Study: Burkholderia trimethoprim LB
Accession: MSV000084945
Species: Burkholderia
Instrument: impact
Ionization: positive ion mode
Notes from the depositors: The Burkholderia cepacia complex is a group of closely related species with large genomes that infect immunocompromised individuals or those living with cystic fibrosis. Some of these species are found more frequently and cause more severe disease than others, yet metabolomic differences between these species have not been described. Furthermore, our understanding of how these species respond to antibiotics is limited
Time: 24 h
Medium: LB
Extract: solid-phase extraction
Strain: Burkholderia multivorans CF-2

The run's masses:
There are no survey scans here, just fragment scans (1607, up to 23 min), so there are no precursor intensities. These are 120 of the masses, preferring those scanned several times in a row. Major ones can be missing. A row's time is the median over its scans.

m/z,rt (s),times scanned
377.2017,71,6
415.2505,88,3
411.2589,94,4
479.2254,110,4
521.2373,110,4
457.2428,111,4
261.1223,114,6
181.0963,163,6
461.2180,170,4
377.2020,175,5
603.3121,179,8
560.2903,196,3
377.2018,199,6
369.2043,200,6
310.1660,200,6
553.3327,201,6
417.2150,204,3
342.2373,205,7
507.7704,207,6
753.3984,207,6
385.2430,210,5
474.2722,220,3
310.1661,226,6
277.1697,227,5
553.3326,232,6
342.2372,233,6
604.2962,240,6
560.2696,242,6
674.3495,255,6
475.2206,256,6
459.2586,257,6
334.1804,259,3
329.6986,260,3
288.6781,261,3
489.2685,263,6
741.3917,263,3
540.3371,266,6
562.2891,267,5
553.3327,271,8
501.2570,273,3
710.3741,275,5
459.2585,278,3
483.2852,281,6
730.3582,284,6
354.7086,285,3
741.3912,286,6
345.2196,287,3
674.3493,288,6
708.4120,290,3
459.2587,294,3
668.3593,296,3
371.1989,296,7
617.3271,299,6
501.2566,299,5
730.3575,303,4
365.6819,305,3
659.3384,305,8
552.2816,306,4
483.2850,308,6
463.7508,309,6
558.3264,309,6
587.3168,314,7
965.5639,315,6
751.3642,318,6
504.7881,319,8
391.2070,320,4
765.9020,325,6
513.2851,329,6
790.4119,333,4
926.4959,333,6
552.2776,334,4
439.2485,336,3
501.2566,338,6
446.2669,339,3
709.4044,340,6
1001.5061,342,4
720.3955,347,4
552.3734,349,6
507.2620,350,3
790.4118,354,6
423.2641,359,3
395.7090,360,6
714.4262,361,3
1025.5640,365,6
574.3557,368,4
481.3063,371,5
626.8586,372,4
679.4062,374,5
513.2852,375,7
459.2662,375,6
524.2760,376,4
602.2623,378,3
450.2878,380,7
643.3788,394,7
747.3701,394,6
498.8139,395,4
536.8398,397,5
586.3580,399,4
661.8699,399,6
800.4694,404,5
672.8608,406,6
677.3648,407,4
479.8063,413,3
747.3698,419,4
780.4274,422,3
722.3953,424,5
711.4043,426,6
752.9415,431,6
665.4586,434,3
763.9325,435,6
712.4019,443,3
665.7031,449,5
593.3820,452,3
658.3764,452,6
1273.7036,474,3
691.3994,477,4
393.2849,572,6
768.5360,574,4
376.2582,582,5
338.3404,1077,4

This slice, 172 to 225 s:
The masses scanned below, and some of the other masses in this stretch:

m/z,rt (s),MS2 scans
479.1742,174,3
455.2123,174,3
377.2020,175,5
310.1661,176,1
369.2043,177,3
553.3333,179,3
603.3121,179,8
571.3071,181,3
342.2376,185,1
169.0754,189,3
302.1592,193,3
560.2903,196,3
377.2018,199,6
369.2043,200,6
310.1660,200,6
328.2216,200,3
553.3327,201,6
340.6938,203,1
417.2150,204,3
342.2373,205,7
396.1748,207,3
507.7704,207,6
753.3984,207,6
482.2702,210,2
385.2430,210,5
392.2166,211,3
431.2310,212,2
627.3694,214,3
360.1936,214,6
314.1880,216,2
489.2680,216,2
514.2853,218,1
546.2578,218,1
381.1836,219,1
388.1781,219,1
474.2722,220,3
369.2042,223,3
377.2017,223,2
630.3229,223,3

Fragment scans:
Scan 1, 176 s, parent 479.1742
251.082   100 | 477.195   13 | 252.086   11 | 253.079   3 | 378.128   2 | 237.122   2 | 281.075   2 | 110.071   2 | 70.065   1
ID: Best ion formula, uncertain: C20H32N4NaO4S2+. Estimated probability 0.85.

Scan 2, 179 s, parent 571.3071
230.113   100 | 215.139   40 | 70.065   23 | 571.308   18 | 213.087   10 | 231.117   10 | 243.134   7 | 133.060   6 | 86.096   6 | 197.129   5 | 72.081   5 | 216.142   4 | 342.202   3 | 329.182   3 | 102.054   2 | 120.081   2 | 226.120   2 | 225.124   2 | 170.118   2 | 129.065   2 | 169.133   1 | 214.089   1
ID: C25H43N6O9+; most likely C25H42N6O9 as [M+H]+. No structure assigned. This scan alone may not settle the call. Estimated probability 0.87.
Possible structures for C25H42N6O9 [M+H]+ (probability): CCC(C)C(NC(=O)C(N)CCC(=O)O)C(=O)NC(C(=O)N1CCCC1C(=O)NC(CC(N)=O)C(=O)O)C(C)C: 0.40; other: 0.60
Peak formulas, by exact mass: 571.308 C25H43N6O9+ (precursor); 230.113 C9H16N3O4+; 215.139 C10H19N2O3+; 213.087 C9H13N2O4+; 197.129 C10H17N2O2+; 133.060 C4H9N2O3+; 86.096 C5H12N+; 72.081 C4H10N+; 70.065 C4H8N+

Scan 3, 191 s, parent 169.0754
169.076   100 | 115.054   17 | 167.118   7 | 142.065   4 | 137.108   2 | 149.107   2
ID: [M+H]+ of C11H8N2; best candidate, uncertain: Norharman, c1ccc2c(c1)[nH]c1cnccc12. Estimated probability 0.54. Class: Indoles and derivatives.
Possible structures for C11H8N2 [M+H]+ (probability): Norharman, c1ccc2c(c1)[nH]c1cnccc12: 0.54; 5-Carboline, c1ccc2c(c1)[nH]c1ccncc12: 0.04; other: 0.42
Peak formulas, by exact mass: 169.076 C11H9N2+ (precursor); 142.065 C10H8N+ (HCN lost); 115.054 C9H7+ (C2H2N2 lost)

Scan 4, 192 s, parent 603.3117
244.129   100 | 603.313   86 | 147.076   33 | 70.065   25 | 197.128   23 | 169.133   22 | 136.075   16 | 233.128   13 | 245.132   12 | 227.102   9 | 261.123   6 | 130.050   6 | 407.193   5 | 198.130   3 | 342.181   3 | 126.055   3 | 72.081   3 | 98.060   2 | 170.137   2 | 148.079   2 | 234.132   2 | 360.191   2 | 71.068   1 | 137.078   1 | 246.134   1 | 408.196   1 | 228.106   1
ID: Likely CC(C)C(N)C(=O)N1CCCC1C(=O)NC(Cc1ccc(O)cc1)C(=O)N1CCCC1C(=O)NC(CCC(N)=O)C(=O)O or a close isomer (C29H42N6O8, [M+H]+). Estimated probability 0.79. Class: Polypeptides.
Peak formulas, by exact mass: 603.313 C29H43N6O8+ (precursor); 407.193 C19H27N4O6+; 261.123 C14H17N2O3+; 244.129 C10H18N3O4+; 233.128 C13H17N2O2+; 227.102 C10H15N2O4+; 197.128 C10H17N2O2+; 169.133 C9H17N2O+; 147.076 C5H11N2O3+; 136.075 C8H10NO+; 130.050 C5H8NO3+; 70.065 C4H8N+

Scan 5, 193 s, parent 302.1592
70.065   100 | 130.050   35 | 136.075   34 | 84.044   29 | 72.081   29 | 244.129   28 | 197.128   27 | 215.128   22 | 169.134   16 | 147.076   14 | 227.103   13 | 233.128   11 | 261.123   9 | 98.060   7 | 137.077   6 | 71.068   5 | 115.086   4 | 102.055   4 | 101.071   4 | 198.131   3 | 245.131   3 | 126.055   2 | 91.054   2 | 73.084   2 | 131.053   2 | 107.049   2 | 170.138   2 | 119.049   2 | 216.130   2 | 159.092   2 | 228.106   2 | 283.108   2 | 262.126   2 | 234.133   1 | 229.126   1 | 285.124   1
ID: By mass alone: 169.134 C9H17N2O+, 130.050 C5H8NO3+, 84.044 C4H6NO+, 72.081 C4H10N+, 70.065 C4H8N+. Commonly read as 84.044 (glutamate or glutamine fragment), 70.065 (proline immonium), though other structures fit. Formula: undetermined. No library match.

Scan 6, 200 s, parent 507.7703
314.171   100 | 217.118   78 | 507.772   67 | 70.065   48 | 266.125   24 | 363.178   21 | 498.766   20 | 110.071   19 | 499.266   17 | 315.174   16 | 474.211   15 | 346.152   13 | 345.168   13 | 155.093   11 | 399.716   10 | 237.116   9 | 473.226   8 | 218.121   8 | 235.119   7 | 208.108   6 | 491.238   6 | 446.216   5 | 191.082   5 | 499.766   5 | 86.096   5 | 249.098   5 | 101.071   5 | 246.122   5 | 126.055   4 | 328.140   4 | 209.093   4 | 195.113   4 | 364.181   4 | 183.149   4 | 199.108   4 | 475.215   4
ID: By mass alone: 110.071 C5H8N3+, 86.096 C5H12N+, 70.065 C4H8N+. Commonly read as 110.071 (histidine immonium), 70.065 (proline immonium), though other structures fit. Formula: undetermined. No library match.

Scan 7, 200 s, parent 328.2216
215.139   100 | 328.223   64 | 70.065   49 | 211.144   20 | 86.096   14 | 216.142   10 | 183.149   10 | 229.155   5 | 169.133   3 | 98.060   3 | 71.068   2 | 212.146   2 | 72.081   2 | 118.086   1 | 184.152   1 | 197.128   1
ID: C16H30N3O4+; most likely C16H29N3O4 as [M+H]+. No structure assigned. Estimated probability 1.00. Class: Carboxylic acids and derivatives.
Possible structures for C16H29N3O4 [M+H]+ (probability): Ile-Pro-Val, CCC(C)C(N)C(=O)N1CCCC1C(=O)NC(C(=O)O)C(C)C: 0.28; Leu-Pro-Val, CC(C)CC(N)C(=O)N1CCCC1C(=O)NC(C(=O)O)C(C)C: 0.10; CCC(C)C(NC(=O)C1CCCN1C(=O)C(N)C(C)C)C(=O)O: 0.03; other: 0.59
Peak formulas, by exact mass: 328.223 C16H30N3O4+ (precursor); 215.139 C10H19N2O3+; 86.096 C5H12N+; 70.065 C4H8N+

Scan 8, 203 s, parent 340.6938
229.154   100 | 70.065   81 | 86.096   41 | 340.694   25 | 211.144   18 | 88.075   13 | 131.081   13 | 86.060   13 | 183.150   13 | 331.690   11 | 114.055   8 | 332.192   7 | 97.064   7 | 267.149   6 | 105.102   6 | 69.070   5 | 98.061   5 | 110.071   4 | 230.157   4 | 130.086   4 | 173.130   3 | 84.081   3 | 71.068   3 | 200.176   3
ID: By mass alone: 131.081 C5H11N2O2+, 114.055 C5H8NO2+, 105.102 C4H13N2O+, 88.075 C4H10NO+, 86.096 C5H12N+, 86.060 C4H8NO+, 70.065 C4H8N+, 69.070 C5H9+. Commonly read as 86.096 (leucine or isoleucine immonium), 70.065 (proline immonium), though other structures fit. Formula: undetermined. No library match.

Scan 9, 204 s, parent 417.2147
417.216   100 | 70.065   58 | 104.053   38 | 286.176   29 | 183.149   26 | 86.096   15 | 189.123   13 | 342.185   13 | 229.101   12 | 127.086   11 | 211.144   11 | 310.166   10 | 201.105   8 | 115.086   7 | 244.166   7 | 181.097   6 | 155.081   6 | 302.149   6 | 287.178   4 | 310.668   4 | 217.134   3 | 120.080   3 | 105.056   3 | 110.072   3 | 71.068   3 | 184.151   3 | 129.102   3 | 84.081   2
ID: C18H33N4O5S+; most likely C18H32N4O5S as [M+H]+. No structure assigned. Estimated probability 0.99. Class: Polypeptides.
Possible structures for C18H32N4O5S [M+H]+ (probability): CSCCC(N)C(=O)N1CCCC1C(=O)NC(CC(C)C)C(=O)NCC(=O)O (in silico): 0.06; CCC(C)C(NC(=O)C1CCCN1C(=O)C(N)CCSC)C(=O)NCC(=O)O (in silico): 0.04; other: 0.90
Peak formulas, by exact mass: 417.216 C18H33N4O5S+ (precursor); 342.185 C16H28N3O3S+ (C2H5NO2 lost); 302.149 C16H20N3O3+; 286.176 C13H24N3O4+; 244.166 C11H22N3O3+; 217.134 C13H17N2O+; 201.105 C9H17N2OS+; 189.123 C8H17N2O3+; 181.097 C9H13N2O2+; 155.081 C7H11N2O2+; 129.102 C6H13N2O+; 127.086 C6H11N2O+; 115.086 C5H11N2O+; 110.072 C5H8N3+; 104.053 C4H10NS+; 86.096 C5H12N+; 84.081 C5H10N+; 70.065 C4H8N+

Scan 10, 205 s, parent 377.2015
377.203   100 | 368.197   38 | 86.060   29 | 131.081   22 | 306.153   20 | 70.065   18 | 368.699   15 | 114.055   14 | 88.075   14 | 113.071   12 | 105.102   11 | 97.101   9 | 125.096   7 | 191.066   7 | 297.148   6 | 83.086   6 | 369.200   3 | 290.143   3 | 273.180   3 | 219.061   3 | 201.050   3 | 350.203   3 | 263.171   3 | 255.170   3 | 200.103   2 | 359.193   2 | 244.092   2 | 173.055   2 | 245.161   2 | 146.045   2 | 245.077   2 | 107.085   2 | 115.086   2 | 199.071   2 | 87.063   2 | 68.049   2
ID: By mass alone: 173.055 C6H9N2O4+, 131.081 C5H11N2O2+, 125.096 C8H13O+, 114.055 C5H8NO2+, 113.071 C5H9N2O+, 105.102 C4H13N2O+, 97.101 C7H13+, 88.075 C4H10NO+, 86.060 C4H8NO+, 83.086 C6H11+, 70.065 C4H8N+. Commonly read as 70.065 (proline immonium), though other structures fit. Formula: undetermined. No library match.

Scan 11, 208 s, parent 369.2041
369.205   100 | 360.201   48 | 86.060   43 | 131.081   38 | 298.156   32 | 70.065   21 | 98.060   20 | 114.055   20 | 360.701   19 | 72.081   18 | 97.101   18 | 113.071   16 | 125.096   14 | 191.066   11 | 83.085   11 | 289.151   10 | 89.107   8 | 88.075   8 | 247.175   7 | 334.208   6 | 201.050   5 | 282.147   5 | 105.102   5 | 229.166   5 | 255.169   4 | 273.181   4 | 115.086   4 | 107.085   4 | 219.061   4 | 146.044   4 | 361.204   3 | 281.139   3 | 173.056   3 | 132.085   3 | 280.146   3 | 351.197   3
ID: By mass alone: 131.081 C5H11N2O2+, 115.086 C5H11N2O+, 114.055 C5H8NO2+, 113.071 C5H9N2O+, 105.102 C4H13N2O+, 98.060 C5H8NO+, 97.101 C7H13+, 89.107 C4H13N2+, 88.075 C4H10NO+, 86.060 C4H8NO+, 83.085 C6H11+, 72.081 C4H10N+, 70.065 C4H8N+. Commonly read as 70.065 (proline immonium), though other structures fit. Formula: undetermined. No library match.

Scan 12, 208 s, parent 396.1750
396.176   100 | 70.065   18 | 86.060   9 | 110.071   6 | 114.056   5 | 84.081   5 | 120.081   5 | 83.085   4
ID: Ranked ion formulas (unconfirmed): C18H26N3O7+, score 0.70. If right, neutral C18H25N3O7, [M+H]+. Under C18H26N3O7+: peaks explained: 114.056 C5H8NO2+, 110.071 C5H8N3+, 86.060 C4H8NO+, 84.081 C5H10N+, 83.085 C6H11+, 70.065 C4H8N+. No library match.

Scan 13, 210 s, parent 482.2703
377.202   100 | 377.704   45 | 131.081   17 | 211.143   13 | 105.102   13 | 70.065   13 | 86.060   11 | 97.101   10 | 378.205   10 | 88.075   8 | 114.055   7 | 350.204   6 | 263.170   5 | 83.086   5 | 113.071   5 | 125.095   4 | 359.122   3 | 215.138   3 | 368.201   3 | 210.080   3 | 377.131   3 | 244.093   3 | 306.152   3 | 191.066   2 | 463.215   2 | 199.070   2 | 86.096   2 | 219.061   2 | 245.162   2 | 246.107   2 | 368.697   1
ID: By mass alone: 131.081 C5H11N2O2+, 114.055 C5H8NO2+, 105.102 C4H13N2O+, 97.101 C7H13+, 88.075 C4H10NO+, 86.060 C4H8NO+, 70.065 C4H8N+. Formula: undetermined. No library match.

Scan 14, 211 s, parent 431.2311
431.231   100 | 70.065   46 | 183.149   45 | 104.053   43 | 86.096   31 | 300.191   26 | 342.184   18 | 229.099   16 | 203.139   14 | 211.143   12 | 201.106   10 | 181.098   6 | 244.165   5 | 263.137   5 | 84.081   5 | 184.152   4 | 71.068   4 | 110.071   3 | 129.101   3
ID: C19H35N4O5S+; most likely C19H34N4O5S as [M+H]+. No structure assigned. Estimated probability 0.99. Class: Polypeptides.
Possible structures for C19H34N4O5S [M+H]+ (probability): CSCCC(N)C(=O)N1CCCC1C(=O)NC(CC(C)C)C(=O)NC(C)C(=O)O (in silico): 0.06; CCC(C)C(NC(=O)C1CCCN1C(=O)C(N)CCSC)C(=O)NC(C)C(=O)O (in silico): 0.04; other: 0.90
Peak formulas, by exact mass: 431.231 C19H35N4O5S+ (precursor); 342.184 C16H28N3O3S+ (C3H7NO2 lost); 300.191 C14H26N3O4+; 244.165 C11H22N3O3+; 229.099 C10H17N2O2S+; 203.139 C9H19N2O3+; 201.106 C9H17N2OS+; 181.098 C9H13N2O2+; 110.071 C5H8N3+; 104.053 C4H10NS+; 86.096 C5H12N+; 84.081 C5H10N+; 70.065 C4H8N+

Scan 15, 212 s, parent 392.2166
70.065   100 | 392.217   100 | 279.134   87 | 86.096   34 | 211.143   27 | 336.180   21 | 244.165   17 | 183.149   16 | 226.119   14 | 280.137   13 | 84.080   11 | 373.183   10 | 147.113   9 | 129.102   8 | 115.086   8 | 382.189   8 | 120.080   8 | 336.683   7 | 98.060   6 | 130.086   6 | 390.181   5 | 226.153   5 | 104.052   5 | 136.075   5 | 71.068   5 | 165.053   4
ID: Tentatively Ile-Pro-Tyr, CCC(C)C(N)C(=O)N1CCCC1C(=O)NC(Cc1ccc(O)cc1)C(=O)O or a related isomer (C20H29N3O5, [M+H]+). Estimated probability 0.52. Class: Carboxylic acids and derivatives.
Possible structures for C20H29N3O5 [M+H]+ (probability): Ile-Pro-Tyr, CCC(C)C(N)C(=O)N1CCCC1C(=O)NC(Cc1ccc(O)cc1)C(=O)O: 0.29; Leu-Pro-Tyr, CC(C)CC(N)C(=O)N1CCCC1C(=O)NC(Cc1ccc(O)cc1)C(=O)O: 0.15; other: 0.56
Peak formulas, by exact mass: 392.217 C20H30N3O5+ (precursor); 336.180 C18H26NO5+ (C2H4N2 lost); 279.134 C14H19N2O4+; 244.165 C11H22N3O3+; 226.119 C10H16N3O3+; 147.113 C6H15N2O2+; 136.075 C8H10NO+; 130.086 C6H12NO2+; 129.102 C6H13N2O+; 115.086 C5H11N2O+; 98.060 C5H8NO+; 86.096 C5H12N+; 84.080 C5H10N+; 70.065 C4H8N+

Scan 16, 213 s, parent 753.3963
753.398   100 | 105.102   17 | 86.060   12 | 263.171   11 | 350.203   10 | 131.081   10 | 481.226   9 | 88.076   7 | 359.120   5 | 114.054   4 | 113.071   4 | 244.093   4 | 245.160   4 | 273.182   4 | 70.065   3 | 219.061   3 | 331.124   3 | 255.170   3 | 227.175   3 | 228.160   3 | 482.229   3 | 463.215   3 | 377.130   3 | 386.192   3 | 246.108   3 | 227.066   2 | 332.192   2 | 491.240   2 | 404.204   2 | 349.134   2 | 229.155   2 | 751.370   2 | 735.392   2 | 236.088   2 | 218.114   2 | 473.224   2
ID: By mass alone: 131.081 C5H11N2O2+, 114.054 C5H8NO2+, 113.071 C5H9N2O+, 105.102 C4H13N2O+, 88.076 C4H10NO+, 86.060 C4H8NO+, 70.065 C4H8N+. Commonly read as 70.065 (proline immonium), though other structures fit. Formula: undetermined. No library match.

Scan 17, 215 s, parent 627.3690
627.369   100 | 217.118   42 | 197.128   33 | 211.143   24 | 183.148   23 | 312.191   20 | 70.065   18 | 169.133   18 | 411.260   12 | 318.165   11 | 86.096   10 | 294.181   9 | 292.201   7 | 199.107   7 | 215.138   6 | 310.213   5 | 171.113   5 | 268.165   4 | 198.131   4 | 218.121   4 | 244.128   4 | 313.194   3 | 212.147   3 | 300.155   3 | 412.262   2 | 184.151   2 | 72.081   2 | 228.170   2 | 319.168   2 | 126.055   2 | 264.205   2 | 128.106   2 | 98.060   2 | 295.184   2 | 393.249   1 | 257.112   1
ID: Tentatively CCC(C)C(NC(=O)C1CCCN1C(=O)C(N)C(C)C)C(=O)NC(C(=O)N1CCCC1C(=O)NC(C(=O)O)C(C)O)C(C)O or a related isomer (C29H50N6O9, [M+H]+). Estimated probability 0.52. Class: Polypeptides.
Possible structures for C29H50N6O9 [M+H]+ (probability): CCC(C)C(NC(=O)C1CCCN1C(=O)C(N)C(C)C)C(=O)NC(C(=O)N1CCCC1C(=O)NC(C(=O)O)C(C)O)C(C)O: 0.12; CC(C)CC(NC(=O)C1CCCN1C(=O)C(N)C(C)C)C(=O)NC(C(=O)N1CCCC1C(=O)NC(C(=O)O)C(C)O)C(C)O (in silico): 0.03; other: 0.85
Peak formulas, by exact mass: 627.369 C29H51N6O9+ (precursor); 318.165 C13H24N3O6+; 312.191 C15H26N3O4+; 310.213 C16H28N3O3+; 300.155 C13H22N3O5+; 294.181 C15H24N3O3+; 292.201 C16H26N3O2+; 268.165 C13H22N3O3+; 244.128 C10H18N3O4+; 228.170 C11H22N3O2+; 217.118 C9H17N2O4+; 215.138 C10H19N2O3+; 199.107 C9H15N2O3+; 197.128 C10H17N2O2+; 171.113 C8H15N2O2+; 169.133 C9H17N2O+; 126.055 C6H8NO2+; 86.096 C5H12N+; 72.081 C4H10N+; 70.065 C4H8N+

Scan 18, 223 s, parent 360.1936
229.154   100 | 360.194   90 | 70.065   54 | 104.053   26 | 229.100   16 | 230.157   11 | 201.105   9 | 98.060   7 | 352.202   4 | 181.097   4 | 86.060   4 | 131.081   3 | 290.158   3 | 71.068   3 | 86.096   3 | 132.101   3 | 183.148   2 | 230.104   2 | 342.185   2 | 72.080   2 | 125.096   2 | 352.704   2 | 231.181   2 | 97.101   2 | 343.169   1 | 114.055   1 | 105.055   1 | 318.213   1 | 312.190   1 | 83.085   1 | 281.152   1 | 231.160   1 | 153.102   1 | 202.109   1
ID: Composition C16H30N3O4S+; not identified further. Estimated probability 0.90.
Peak formulas, by exact mass: 360.194 C16H30N3O4S+ (precursor); 229.100 C10H17N2O2S+; 201.105 C9H17N2OS+; 181.097 C9H13N2O2+; 104.053 C4H10NS+; 98.060 C5H8NO+; 70.065 C4H8N+

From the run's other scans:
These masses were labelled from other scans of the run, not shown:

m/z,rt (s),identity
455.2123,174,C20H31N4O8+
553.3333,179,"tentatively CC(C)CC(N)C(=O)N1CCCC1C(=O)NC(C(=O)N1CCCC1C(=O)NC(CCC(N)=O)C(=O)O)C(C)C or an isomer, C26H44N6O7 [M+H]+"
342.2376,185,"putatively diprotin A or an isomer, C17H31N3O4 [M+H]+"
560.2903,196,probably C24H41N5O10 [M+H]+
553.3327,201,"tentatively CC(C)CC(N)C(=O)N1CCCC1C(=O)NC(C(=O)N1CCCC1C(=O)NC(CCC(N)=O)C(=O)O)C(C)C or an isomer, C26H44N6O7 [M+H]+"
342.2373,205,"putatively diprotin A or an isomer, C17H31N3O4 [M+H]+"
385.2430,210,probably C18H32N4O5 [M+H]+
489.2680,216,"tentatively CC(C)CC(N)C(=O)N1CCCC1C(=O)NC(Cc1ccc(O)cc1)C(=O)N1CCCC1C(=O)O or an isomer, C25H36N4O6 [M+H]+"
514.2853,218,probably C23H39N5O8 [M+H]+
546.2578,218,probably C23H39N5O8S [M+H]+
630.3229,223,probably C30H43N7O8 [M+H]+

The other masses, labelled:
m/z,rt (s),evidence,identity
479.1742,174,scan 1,tentatively C20H32N4NaO4S2+
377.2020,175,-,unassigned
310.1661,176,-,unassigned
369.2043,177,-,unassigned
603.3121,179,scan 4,"likely CC(C)C(N)C(=O)N1CCCC1C(=O)NC(Cc1ccc(O)cc1)C(=O)N1CCCC1C(=O)NC(CCC(N)=O)C(=O)O or an isomer, C29H42N6O8 [M+H]+"
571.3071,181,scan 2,probably C25H42N6O9 [M+H]+
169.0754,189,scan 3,"tentatively Norharman, C11H8N2 [M+H]+"
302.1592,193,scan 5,unassigned
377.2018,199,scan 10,unassigned
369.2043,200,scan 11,unassigned
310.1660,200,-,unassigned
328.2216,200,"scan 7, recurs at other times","probably C16H29N3O4 [M+H]+ (perhaps background, or a peak's tail)"
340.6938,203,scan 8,unassigned
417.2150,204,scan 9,probably C18H32N4O5S [M+H]+
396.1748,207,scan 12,unassigned
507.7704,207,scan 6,unassigned
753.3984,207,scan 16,unassigned
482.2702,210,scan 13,unassigned
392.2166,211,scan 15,"tentatively Ile-Pro-Tyr or an isomer, C20H29N3O5 [M+H]+"
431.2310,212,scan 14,probably C19H34N4O5S [M+H]+
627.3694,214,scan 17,"tentatively CCC(C)C(NC(=O)C1CCCN1C(=O)C(N)C(C)C)C(=O)NC(C(=O)N1CCCC1C(=O)NC(C(=O)O)C(C)O)C(C)O or an isomer, C29H50N6O9 [M+H]+"
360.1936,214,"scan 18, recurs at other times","C16H30N3O4S+ (perhaps background, or a peak's tail)"
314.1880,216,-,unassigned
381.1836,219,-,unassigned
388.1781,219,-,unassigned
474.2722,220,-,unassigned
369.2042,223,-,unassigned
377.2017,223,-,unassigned